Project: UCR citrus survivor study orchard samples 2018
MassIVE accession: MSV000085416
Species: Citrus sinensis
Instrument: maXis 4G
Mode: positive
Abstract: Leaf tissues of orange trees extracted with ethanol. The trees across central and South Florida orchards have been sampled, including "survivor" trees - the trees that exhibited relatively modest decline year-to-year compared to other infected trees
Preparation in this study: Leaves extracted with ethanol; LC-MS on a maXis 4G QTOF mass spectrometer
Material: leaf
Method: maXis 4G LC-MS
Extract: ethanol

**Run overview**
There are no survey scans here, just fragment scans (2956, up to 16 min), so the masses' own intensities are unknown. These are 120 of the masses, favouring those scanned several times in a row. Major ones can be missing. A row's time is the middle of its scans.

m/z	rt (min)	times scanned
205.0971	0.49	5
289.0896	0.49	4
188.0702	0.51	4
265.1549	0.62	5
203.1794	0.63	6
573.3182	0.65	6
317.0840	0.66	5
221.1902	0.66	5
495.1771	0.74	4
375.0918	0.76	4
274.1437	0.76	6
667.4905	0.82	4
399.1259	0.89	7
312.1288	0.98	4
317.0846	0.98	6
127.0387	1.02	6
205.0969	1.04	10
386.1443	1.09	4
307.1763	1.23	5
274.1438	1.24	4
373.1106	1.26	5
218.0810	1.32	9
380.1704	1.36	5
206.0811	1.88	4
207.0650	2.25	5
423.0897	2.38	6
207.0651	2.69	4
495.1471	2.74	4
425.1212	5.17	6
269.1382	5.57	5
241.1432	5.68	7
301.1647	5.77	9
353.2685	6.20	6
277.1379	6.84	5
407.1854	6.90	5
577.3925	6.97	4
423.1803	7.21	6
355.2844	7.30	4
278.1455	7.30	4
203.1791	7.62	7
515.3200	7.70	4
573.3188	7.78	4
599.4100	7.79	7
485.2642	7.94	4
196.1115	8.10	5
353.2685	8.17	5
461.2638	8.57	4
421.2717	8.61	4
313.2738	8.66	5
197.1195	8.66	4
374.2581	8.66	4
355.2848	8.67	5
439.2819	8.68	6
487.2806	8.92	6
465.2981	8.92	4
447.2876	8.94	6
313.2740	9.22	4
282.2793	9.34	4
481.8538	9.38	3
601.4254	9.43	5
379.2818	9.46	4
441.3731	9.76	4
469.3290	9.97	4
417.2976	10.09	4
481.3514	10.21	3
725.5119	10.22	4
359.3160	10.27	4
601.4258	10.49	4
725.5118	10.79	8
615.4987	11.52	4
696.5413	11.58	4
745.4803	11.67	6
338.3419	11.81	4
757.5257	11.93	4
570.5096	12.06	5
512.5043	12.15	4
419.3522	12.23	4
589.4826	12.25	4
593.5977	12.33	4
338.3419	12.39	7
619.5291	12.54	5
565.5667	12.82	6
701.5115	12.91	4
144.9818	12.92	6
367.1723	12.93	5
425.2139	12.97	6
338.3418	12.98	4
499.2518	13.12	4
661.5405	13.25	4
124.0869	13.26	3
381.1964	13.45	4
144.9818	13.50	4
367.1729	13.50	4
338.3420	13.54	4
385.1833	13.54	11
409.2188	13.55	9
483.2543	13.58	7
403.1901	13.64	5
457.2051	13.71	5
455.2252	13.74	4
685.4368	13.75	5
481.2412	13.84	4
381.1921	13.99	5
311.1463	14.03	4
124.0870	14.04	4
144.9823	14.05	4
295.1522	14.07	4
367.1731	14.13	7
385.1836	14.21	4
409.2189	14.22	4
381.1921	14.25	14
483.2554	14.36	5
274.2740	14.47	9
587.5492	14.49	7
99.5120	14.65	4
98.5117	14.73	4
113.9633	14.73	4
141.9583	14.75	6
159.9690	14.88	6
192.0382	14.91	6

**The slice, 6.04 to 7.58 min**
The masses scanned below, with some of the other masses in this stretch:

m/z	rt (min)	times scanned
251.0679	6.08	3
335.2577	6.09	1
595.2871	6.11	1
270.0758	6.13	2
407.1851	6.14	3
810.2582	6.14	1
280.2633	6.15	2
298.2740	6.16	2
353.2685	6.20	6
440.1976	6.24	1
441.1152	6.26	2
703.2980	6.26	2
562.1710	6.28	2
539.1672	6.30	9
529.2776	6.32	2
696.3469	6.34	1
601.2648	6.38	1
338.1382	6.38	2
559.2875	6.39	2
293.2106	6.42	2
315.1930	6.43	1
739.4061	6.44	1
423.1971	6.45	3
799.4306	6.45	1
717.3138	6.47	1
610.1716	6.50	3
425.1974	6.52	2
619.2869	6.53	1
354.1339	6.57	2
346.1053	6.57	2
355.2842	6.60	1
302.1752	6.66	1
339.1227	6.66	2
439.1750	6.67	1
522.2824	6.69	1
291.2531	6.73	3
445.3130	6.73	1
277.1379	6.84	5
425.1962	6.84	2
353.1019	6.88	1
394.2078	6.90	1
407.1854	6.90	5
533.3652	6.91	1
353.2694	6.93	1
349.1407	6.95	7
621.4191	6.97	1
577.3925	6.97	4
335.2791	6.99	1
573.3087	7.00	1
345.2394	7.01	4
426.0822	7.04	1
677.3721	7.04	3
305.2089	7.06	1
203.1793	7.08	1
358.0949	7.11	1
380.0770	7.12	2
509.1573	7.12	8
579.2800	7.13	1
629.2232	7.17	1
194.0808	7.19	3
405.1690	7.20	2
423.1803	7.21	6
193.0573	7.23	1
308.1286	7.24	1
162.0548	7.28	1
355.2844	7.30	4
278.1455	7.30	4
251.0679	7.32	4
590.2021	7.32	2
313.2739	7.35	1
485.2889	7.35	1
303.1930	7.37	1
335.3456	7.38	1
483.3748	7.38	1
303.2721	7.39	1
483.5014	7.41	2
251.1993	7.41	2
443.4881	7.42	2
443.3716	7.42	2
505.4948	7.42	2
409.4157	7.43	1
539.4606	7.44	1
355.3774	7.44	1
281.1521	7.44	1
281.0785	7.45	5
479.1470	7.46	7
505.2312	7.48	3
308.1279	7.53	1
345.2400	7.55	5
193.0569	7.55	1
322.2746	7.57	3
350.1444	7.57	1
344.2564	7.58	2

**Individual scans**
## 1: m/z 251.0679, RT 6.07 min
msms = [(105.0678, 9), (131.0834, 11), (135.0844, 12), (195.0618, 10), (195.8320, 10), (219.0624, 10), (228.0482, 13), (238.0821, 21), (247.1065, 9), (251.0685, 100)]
Ion formula C14H12NaO3+; adduct and structure open. Another ion of the same compound would help confirm this.

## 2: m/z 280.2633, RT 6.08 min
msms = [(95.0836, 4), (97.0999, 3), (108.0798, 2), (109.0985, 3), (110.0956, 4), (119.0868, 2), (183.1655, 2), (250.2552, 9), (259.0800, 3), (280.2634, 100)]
Ion formula C18H34NO+; adduct and structure open.

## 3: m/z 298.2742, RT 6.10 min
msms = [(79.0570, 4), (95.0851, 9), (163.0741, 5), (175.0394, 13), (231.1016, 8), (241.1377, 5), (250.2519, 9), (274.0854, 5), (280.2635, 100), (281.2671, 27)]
Ion formula C18H36NO2+; adduct and structure open. A better scan would help confirm this.
Peak assignments:
- 95.0851: C7H11+
- 250.2519: C17H32N+ loss of CH4O2
- 280.2635: C18H34NO+ loss of H2O

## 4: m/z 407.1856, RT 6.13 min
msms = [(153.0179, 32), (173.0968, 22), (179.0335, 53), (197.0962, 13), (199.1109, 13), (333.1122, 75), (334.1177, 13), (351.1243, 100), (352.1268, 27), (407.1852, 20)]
Ion formula C25H27O5+; adduct and structure open.
Peak assignments:
- 153.0179: C7H5O4+
- 179.0335: C9H7O4+
- 197.0962: C14H13O+
- 199.1109: C14H15O+
- 333.1122: C21H17O4+ loss of C4H10O
- 407.1852: C25H27O5+ (precursor)

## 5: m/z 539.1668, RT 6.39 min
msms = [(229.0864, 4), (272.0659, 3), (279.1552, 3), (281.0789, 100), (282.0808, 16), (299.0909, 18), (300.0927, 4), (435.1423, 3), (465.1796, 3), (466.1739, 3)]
Ion formula C30H28NaO8+; adduct and structure open. A better scan would help confirm this.
Peak assignments:
- 299.0909: C17H15O5+

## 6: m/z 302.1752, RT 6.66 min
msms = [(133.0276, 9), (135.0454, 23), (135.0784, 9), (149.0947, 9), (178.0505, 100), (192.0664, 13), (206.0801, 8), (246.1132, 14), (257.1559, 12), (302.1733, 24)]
Best ion formula, uncertain: C18H24NO3+. A better scan would help confirm this.
Peak assignments:
- 133.0276: C8H5O2+
- 178.0505: C9H8NO3+
- 206.0801: C11H12NO3+ loss of C7H12
- 246.1132: C14H16NO3+ loss of C4H8
- 302.1733: C18H24NO3+ (precursor)

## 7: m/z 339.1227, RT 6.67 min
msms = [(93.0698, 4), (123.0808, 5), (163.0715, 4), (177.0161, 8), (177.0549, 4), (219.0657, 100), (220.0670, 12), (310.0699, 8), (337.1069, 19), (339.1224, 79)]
C20H19O5+; most likely C20H18O5 as [M+H]+. No structure assigned. A better scan would help confirm this.
Peak assignments:
- 93.0698: C7H9+
- 123.0808: C8H11O+
- 219.0657: C12H11O4+
- 339.1224: C20H19O5+ (precursor)
Chance of each structure for C20H18O5 [M+H]+:
- 0.08 CC1(C)C=Cc2c(cc(O)c(C(=O)C=Cc3ccc(O)cc3)c2O)O1
- 0.03 CC1(C)C=Cc2c(cc(O)c3c2OC(c2ccc(O)cc2)CC3=O)O1
- 0.89 something else

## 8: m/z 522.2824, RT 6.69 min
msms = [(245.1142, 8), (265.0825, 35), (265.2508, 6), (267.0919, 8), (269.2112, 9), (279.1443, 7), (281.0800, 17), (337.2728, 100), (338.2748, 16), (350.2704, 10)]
Best ion formula, uncertain: C24H45NO9P+. Likely class: Glycerophospholipids.
Peak assignments:
- 245.1142: C8H22O6P+
- 265.0825: C10H18O6P+
- 265.2508: C18H33O+
- 269.2112: C16H29O3+
- 281.0800: C17H13O4+
- 337.2728: C21H37O3+

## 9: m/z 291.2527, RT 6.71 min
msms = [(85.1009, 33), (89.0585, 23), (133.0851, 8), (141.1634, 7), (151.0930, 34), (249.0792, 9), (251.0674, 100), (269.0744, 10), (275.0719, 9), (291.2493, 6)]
Ion formula C16H35O4+; adduct and structure open. A better scan would help confirm this. Some main peaks are unassigned, so the spectrum may be mixed.

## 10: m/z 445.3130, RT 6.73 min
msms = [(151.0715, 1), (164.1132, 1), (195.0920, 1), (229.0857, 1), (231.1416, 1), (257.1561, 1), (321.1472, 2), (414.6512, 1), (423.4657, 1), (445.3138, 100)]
Ion formula C22H46NaO7+; adduct and structure open. Another ion of the same compound would help confirm this.

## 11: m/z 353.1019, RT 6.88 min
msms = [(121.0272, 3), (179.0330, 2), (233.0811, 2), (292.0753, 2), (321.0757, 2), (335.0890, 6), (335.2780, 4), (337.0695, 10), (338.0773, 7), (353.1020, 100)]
Best ion formula, uncertain: C20H17O6+.
Peak assignments:
- 179.0330: C9H7O4+
- 233.0811: C13H13O4+
- 321.0757: C19H13O5+ loss of CH4O
- 337.0695: C19H13O6+ loss of CH4
- 338.0773: C19H14O6+•
- 353.1020: C20H17O6+ (precursor)
Chance of each structure for C20H16O6 [M+H]+:
- 0.10 CC1(C)C=Cc2c(cc3oc(Oc4ccc(O)cc4)cc(=O)c3c2O)O1
- 0.06 Cycloartocarpesin, CC1(C)C=Cc2c(cc3oc(-c4ccc(O)cc4O)cc(=O)c3c2O)O1
- 0.06 Artochamin c, CC1(C)C=Cc2c(cc(O)c3c(=O)cc(-c4ccc(O)c(O)c4)oc23)O1
- 0.05 CC1(C)C=Cc2c(O)cc3oc(-c4ccc(O)cc4O)cc(=O)c3c2O1
- 0.73 something else

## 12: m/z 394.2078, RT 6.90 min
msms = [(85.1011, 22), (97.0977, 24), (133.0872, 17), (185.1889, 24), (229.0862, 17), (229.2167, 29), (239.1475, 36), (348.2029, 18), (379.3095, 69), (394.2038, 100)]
Mass differences fit CH2O2 to 348.2029. By mass alone: 85.1011 C6H13+. No formula scored well. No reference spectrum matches.

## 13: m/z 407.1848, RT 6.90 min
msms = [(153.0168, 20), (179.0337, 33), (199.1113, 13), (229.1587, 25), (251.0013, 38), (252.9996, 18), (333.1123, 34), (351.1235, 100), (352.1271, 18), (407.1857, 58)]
Best ion formula, uncertain: C25H27O5+. Another ion of the same compound would help confirm this.
Peak assignments:
- 179.0337: C9H7O4+
- 199.1113: C14H15O+
- 229.1587: C16H21O+
- 333.1123: C21H17O4+ loss of C4H10O
- 351.1235: C21H19O5+ loss of C4H8
- 407.1857: C25H27O5+ (precursor)

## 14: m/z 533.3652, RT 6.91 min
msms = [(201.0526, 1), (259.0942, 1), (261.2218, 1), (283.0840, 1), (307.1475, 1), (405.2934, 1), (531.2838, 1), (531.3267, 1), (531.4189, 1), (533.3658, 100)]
Best ion formula, uncertain: C26H54NaO9+. Another ion of the same compound would help confirm this.

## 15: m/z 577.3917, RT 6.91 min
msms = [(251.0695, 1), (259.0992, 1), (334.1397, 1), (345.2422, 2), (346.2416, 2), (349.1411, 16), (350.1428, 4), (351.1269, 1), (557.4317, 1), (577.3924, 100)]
Ion formula C28H58NaO10+; adduct and structure open. Another ion of the same compound would help confirm this.

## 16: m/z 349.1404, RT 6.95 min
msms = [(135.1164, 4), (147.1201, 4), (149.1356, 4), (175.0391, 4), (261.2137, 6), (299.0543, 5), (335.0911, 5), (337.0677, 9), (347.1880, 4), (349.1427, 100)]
By mass alone: 135.1164 C10H15+. No formula scored well. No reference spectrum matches.

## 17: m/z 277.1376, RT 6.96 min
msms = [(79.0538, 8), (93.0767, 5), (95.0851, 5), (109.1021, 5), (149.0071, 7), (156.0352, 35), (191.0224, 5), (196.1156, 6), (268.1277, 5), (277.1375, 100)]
By mass alone: 95.0851 C7H11+, 79.0538 C6H7+. No formula scored well. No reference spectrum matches.

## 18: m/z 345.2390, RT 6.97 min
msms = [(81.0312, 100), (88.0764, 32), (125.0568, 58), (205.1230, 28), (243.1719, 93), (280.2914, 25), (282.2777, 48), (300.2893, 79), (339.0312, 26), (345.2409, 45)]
Best ion formula, uncertain: C20H34NaO3+. A better scan would help confirm this. Some main peaks are unassigned, so the spectrum may be mixed.

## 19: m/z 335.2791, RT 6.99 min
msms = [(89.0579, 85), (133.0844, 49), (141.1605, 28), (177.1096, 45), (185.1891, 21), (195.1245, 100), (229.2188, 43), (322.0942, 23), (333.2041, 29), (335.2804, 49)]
Best ion formula, uncertain: C18H39O5+. Some main peaks are unassigned, so the spectrum may be mixed.

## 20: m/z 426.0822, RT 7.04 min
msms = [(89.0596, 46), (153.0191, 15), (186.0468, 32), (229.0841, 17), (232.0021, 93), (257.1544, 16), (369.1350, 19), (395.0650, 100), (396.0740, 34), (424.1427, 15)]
Best ion formula, uncertain: C19H18ClN3NaO5+. Another ion of the same compound would help confirm this.
Peak assignments:
- 153.0191: C5H7ClN2Na+
- 232.0021: C11H5ClN2O2+•
- 395.0650: C18H15ClN3NaO4+•

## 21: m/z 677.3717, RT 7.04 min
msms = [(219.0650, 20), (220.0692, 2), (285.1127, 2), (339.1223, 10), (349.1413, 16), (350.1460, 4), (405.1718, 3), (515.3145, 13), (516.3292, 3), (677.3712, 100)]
Best ion formula, uncertain: C31H58NaO14+. A better scan would help confirm this.
Peak assignments:
- 219.0650: C12H11O4+
- 285.1127: C17H17O4+
- 339.1223: C20H19O5+
- 405.1718: C16H30NaO10+
- 516.3292: C27H48O9+•
- 677.3712: C31H58NaO14+ (precursor)

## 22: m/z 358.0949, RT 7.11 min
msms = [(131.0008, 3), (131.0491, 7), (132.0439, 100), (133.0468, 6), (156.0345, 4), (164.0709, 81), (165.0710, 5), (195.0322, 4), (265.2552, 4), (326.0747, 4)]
Likely COC(=O)Nc1ccccc1COc1ccn(-c2ccc(Cl)cc2)n1 (C18H16ClN3O3, [M+H]+).
Peak assignments:
- 131.0491: C9H7O+
- 132.0439: C8H6NO+
- 164.0709: C9H10NO2+ (*Cc1ccccc1NC(=O)OC)
Chance of each structure for C18H16ClN3O3 [M+H]+:
- 0.73 COC(=O)Nc1ccccc1COc1ccn(-c2ccc(Cl)cc2)n1
- 0.27 something else

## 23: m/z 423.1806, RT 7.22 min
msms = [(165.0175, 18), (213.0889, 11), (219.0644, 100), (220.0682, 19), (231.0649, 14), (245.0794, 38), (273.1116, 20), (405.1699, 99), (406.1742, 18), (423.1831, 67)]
Mass differences fit H2O to 405.1699. No formula scored well. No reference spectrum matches.

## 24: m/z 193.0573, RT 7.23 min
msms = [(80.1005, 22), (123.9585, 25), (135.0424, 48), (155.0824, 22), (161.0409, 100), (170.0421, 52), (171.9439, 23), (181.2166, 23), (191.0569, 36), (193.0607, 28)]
No formula scored well. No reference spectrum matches.

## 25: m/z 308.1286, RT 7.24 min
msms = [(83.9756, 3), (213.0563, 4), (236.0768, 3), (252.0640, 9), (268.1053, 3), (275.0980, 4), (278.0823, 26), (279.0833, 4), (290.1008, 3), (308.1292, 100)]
Best ion formula, uncertain: C19H18NO3+. A better scan would help confirm this.

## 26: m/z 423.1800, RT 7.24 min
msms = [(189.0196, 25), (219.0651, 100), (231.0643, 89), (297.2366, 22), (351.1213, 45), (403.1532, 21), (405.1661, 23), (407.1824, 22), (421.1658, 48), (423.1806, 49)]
Ion formula C25H27O6+; adduct and structure open.

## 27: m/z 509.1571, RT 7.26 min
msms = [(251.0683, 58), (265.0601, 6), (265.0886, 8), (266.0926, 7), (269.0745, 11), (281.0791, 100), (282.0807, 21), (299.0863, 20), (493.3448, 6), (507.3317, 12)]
C29H26NaO7+; most likely C29H26O7 as [M+Na]+. No structure assigned. A better scan would help confirm this.
Peak assignments:
- 251.0683: C14H12NaO3+

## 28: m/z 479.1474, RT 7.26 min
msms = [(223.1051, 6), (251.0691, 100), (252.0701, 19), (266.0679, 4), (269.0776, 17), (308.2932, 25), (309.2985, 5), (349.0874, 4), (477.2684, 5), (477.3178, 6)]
Ion formula C28H24NaO6+; adduct and structure open. A better scan would help confirm this.
Peak assignments:
- 251.0691: C16H11O3+
- 269.0776: C14H14NaO4+

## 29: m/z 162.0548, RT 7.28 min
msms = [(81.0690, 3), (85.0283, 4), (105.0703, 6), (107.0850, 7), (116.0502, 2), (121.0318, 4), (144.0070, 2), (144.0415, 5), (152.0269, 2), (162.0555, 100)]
Ion formula C9H8NO2+; adduct and structure open.

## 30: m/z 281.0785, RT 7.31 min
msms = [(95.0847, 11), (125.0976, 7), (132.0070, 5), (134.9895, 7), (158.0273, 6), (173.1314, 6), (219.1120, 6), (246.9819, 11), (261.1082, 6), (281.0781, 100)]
Best ion formula, uncertain: C15H14NaO4+. A better scan would help confirm this.

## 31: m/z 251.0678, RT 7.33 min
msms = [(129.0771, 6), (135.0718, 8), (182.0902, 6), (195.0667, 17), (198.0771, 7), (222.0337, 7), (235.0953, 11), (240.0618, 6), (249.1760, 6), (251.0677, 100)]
Best ion formula, uncertain: C14H12NaO3+. Another ion of the same compound would help confirm this.

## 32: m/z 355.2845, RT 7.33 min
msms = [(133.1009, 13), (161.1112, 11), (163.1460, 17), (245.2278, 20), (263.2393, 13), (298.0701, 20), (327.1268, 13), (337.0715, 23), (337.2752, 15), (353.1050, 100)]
Best ion formula, uncertain: C21H39O4+. Some main peaks are unassigned, so the spectrum may be mixed.

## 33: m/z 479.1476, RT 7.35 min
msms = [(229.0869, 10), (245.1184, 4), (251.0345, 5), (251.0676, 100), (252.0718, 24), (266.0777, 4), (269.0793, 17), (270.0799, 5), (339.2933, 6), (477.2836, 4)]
Best ion formula, uncertain: C28H24NaO6+. A better scan would help confirm this.
Peak assignments:
- 251.0676: C14H12NaO3+

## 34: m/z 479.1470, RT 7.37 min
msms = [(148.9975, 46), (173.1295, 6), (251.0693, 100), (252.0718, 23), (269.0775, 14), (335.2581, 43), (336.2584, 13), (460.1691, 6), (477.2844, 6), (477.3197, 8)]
Ion formula C28H24NaO6+; adduct and structure open. A better scan would help confirm this. Some main peaks are unassigned, so the spectrum may be mixed.

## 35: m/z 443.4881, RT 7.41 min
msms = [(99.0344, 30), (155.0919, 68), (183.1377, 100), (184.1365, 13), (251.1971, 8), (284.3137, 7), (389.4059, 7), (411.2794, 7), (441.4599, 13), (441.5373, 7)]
By mass alone: 155.0919 C6H11N4O+. No formula scored well. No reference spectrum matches.

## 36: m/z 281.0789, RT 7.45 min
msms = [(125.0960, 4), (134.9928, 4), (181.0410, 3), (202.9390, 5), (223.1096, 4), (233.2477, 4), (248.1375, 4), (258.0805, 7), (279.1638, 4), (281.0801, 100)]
By mass alone: 125.0960 C8H13O+. No formula scored well. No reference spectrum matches.

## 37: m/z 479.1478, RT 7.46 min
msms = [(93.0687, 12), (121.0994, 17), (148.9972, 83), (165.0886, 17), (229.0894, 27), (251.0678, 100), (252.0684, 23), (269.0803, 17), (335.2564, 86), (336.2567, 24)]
Best ion formula, uncertain: C28H24NaO6+. A better scan would help confirm this. Some main peaks are unassigned, so the spectrum may be mixed.

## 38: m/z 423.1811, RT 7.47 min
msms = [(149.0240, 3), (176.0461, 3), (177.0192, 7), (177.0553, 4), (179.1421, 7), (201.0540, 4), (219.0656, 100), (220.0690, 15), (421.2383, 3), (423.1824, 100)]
No formula scored well. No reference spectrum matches.

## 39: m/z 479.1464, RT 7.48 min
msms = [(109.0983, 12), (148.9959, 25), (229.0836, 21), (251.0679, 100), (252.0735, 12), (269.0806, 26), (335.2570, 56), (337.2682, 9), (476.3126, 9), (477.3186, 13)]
Ion formula C28H24NaO6+; adduct and structure open. A better scan would help confirm this.
Peak assignments:
- 229.0836: C12H14NaO3+
- 251.0679: C14H12NaO3+
- 269.0806: C16H13O4+

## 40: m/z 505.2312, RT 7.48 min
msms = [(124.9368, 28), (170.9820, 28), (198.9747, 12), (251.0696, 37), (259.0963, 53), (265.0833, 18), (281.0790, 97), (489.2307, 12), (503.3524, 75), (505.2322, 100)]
No formula scored well. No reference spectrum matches.

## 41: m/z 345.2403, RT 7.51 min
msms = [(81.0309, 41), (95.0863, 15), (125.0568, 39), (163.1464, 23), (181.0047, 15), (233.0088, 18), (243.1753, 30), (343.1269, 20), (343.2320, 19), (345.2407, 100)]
Best ion formula, uncertain: C20H34NaO3+.

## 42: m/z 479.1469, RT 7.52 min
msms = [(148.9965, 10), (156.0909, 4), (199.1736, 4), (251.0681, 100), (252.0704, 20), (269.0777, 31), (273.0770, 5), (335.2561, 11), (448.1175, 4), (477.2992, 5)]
Ion formula C28H24NaO6+; adduct and structure open. A better scan would help confirm this.
Peak assignments:
- 251.0681: C14H12NaO3+
- 269.0777: C14H14NaO4+

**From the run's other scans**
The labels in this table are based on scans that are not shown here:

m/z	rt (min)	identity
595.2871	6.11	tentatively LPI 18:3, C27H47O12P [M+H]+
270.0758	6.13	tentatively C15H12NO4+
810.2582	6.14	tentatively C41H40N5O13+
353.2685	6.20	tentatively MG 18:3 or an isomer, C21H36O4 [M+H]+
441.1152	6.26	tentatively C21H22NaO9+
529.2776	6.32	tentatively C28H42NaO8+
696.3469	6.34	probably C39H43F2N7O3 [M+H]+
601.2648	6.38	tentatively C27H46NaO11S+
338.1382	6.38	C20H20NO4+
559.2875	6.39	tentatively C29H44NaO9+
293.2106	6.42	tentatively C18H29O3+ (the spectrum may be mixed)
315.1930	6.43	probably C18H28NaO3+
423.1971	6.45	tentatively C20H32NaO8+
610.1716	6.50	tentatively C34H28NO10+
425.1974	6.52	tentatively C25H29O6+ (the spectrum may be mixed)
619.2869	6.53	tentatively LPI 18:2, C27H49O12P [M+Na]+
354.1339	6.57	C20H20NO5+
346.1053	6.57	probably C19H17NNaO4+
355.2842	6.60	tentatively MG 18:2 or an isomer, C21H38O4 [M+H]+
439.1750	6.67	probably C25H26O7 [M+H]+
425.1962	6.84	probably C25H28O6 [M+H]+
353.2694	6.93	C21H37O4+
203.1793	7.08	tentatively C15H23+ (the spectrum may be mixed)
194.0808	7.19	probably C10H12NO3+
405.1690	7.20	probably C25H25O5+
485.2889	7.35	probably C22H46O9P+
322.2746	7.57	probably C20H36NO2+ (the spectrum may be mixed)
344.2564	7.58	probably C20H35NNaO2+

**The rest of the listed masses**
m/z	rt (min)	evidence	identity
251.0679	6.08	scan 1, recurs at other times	probably C14H12NaO3+ (perhaps background, or a peak's tail)
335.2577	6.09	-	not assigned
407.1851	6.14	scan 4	C25H27O5+
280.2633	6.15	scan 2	probably C18H34NO+
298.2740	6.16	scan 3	probably C18H36NO2+
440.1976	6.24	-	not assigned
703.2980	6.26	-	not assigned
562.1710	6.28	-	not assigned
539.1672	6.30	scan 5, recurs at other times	probably C30H28NaO8+ (perhaps background, or a peak's tail)
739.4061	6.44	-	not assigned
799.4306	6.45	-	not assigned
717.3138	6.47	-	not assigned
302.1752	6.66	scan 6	tentatively C18H24NO3+
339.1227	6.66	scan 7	probably C20H18O5 [M+H]+
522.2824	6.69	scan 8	tentatively C24H45NO9P+
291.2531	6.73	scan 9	probably C16H35O4+ (the spectrum may be mixed)
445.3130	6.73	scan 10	probably C22H46NaO7+
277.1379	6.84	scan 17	not assigned
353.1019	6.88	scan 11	tentatively C20H17O6+
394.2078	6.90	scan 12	not assigned
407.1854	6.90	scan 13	tentatively C25H27O5+
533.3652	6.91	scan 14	tentatively C26H54NaO9+
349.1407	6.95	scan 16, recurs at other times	not assigned (perhaps background, or a peak's tail)
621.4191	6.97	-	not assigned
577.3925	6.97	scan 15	probably C28H58NaO10+
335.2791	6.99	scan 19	tentatively C18H39O5+ (the spectrum may be mixed)
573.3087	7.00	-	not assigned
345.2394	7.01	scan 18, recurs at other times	tentatively C20H34NaO3+ (the spectrum may be mixed) (perhaps background, or a peak's tail)
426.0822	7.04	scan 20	tentatively C19H18ClN3NaO5+
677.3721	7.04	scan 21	tentatively C31H58NaO14+
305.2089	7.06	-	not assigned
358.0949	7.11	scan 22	likely COC(=O)Nc1ccccc1COc1ccn(-c2ccc(Cl)cc2)n1, C18H16ClN3O3 [M+H]+
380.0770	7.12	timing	probably [M+Na]+ of the molecule that gives 358.0949 (likely COC(=O)Nc1ccccc1COc1ccn(-c2ccc(Cl)cc2)n1)
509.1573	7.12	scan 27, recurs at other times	probably C29H26O7 [M+Na]+ (perhaps background, or a peak's tail)
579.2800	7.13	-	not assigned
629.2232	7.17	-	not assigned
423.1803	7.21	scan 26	probably C25H27O6+
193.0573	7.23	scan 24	not assigned
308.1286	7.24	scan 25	tentatively C19H18NO3+
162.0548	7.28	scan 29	probably C9H8NO2+
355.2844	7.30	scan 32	tentatively C21H39O4+ (the spectrum may be mixed)
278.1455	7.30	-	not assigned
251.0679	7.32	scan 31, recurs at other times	tentatively C14H12NaO3+ (perhaps background, or a peak's tail)
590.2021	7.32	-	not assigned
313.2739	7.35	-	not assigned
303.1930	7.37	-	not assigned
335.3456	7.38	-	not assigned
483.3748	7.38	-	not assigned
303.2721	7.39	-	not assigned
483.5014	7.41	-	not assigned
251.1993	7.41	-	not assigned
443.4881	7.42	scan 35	not assigned
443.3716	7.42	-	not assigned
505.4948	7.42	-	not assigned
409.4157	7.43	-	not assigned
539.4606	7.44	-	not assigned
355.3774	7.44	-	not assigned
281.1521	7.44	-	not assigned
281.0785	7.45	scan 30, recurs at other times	tentatively C15H14NaO4+ (perhaps background, or a peak's tail)
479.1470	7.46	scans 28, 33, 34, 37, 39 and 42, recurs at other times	probably C28H24NaO6+ (perhaps background, or a peak's tail)
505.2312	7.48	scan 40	not assigned
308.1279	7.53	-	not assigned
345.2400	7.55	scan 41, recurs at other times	tentatively C20H34NaO3+ (perhaps background, or a peak's tail)
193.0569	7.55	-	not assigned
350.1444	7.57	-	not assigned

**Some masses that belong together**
- At 7.11 min, 2 masses probably come from one molecule, likely COC(=O)Nc1ccccc1COc1ccn(-c2ccc(Cl)cc2)n1 (C18H16ClN3O3): 358.0949 [M+H]+ and 380.0770 [M+Na]+.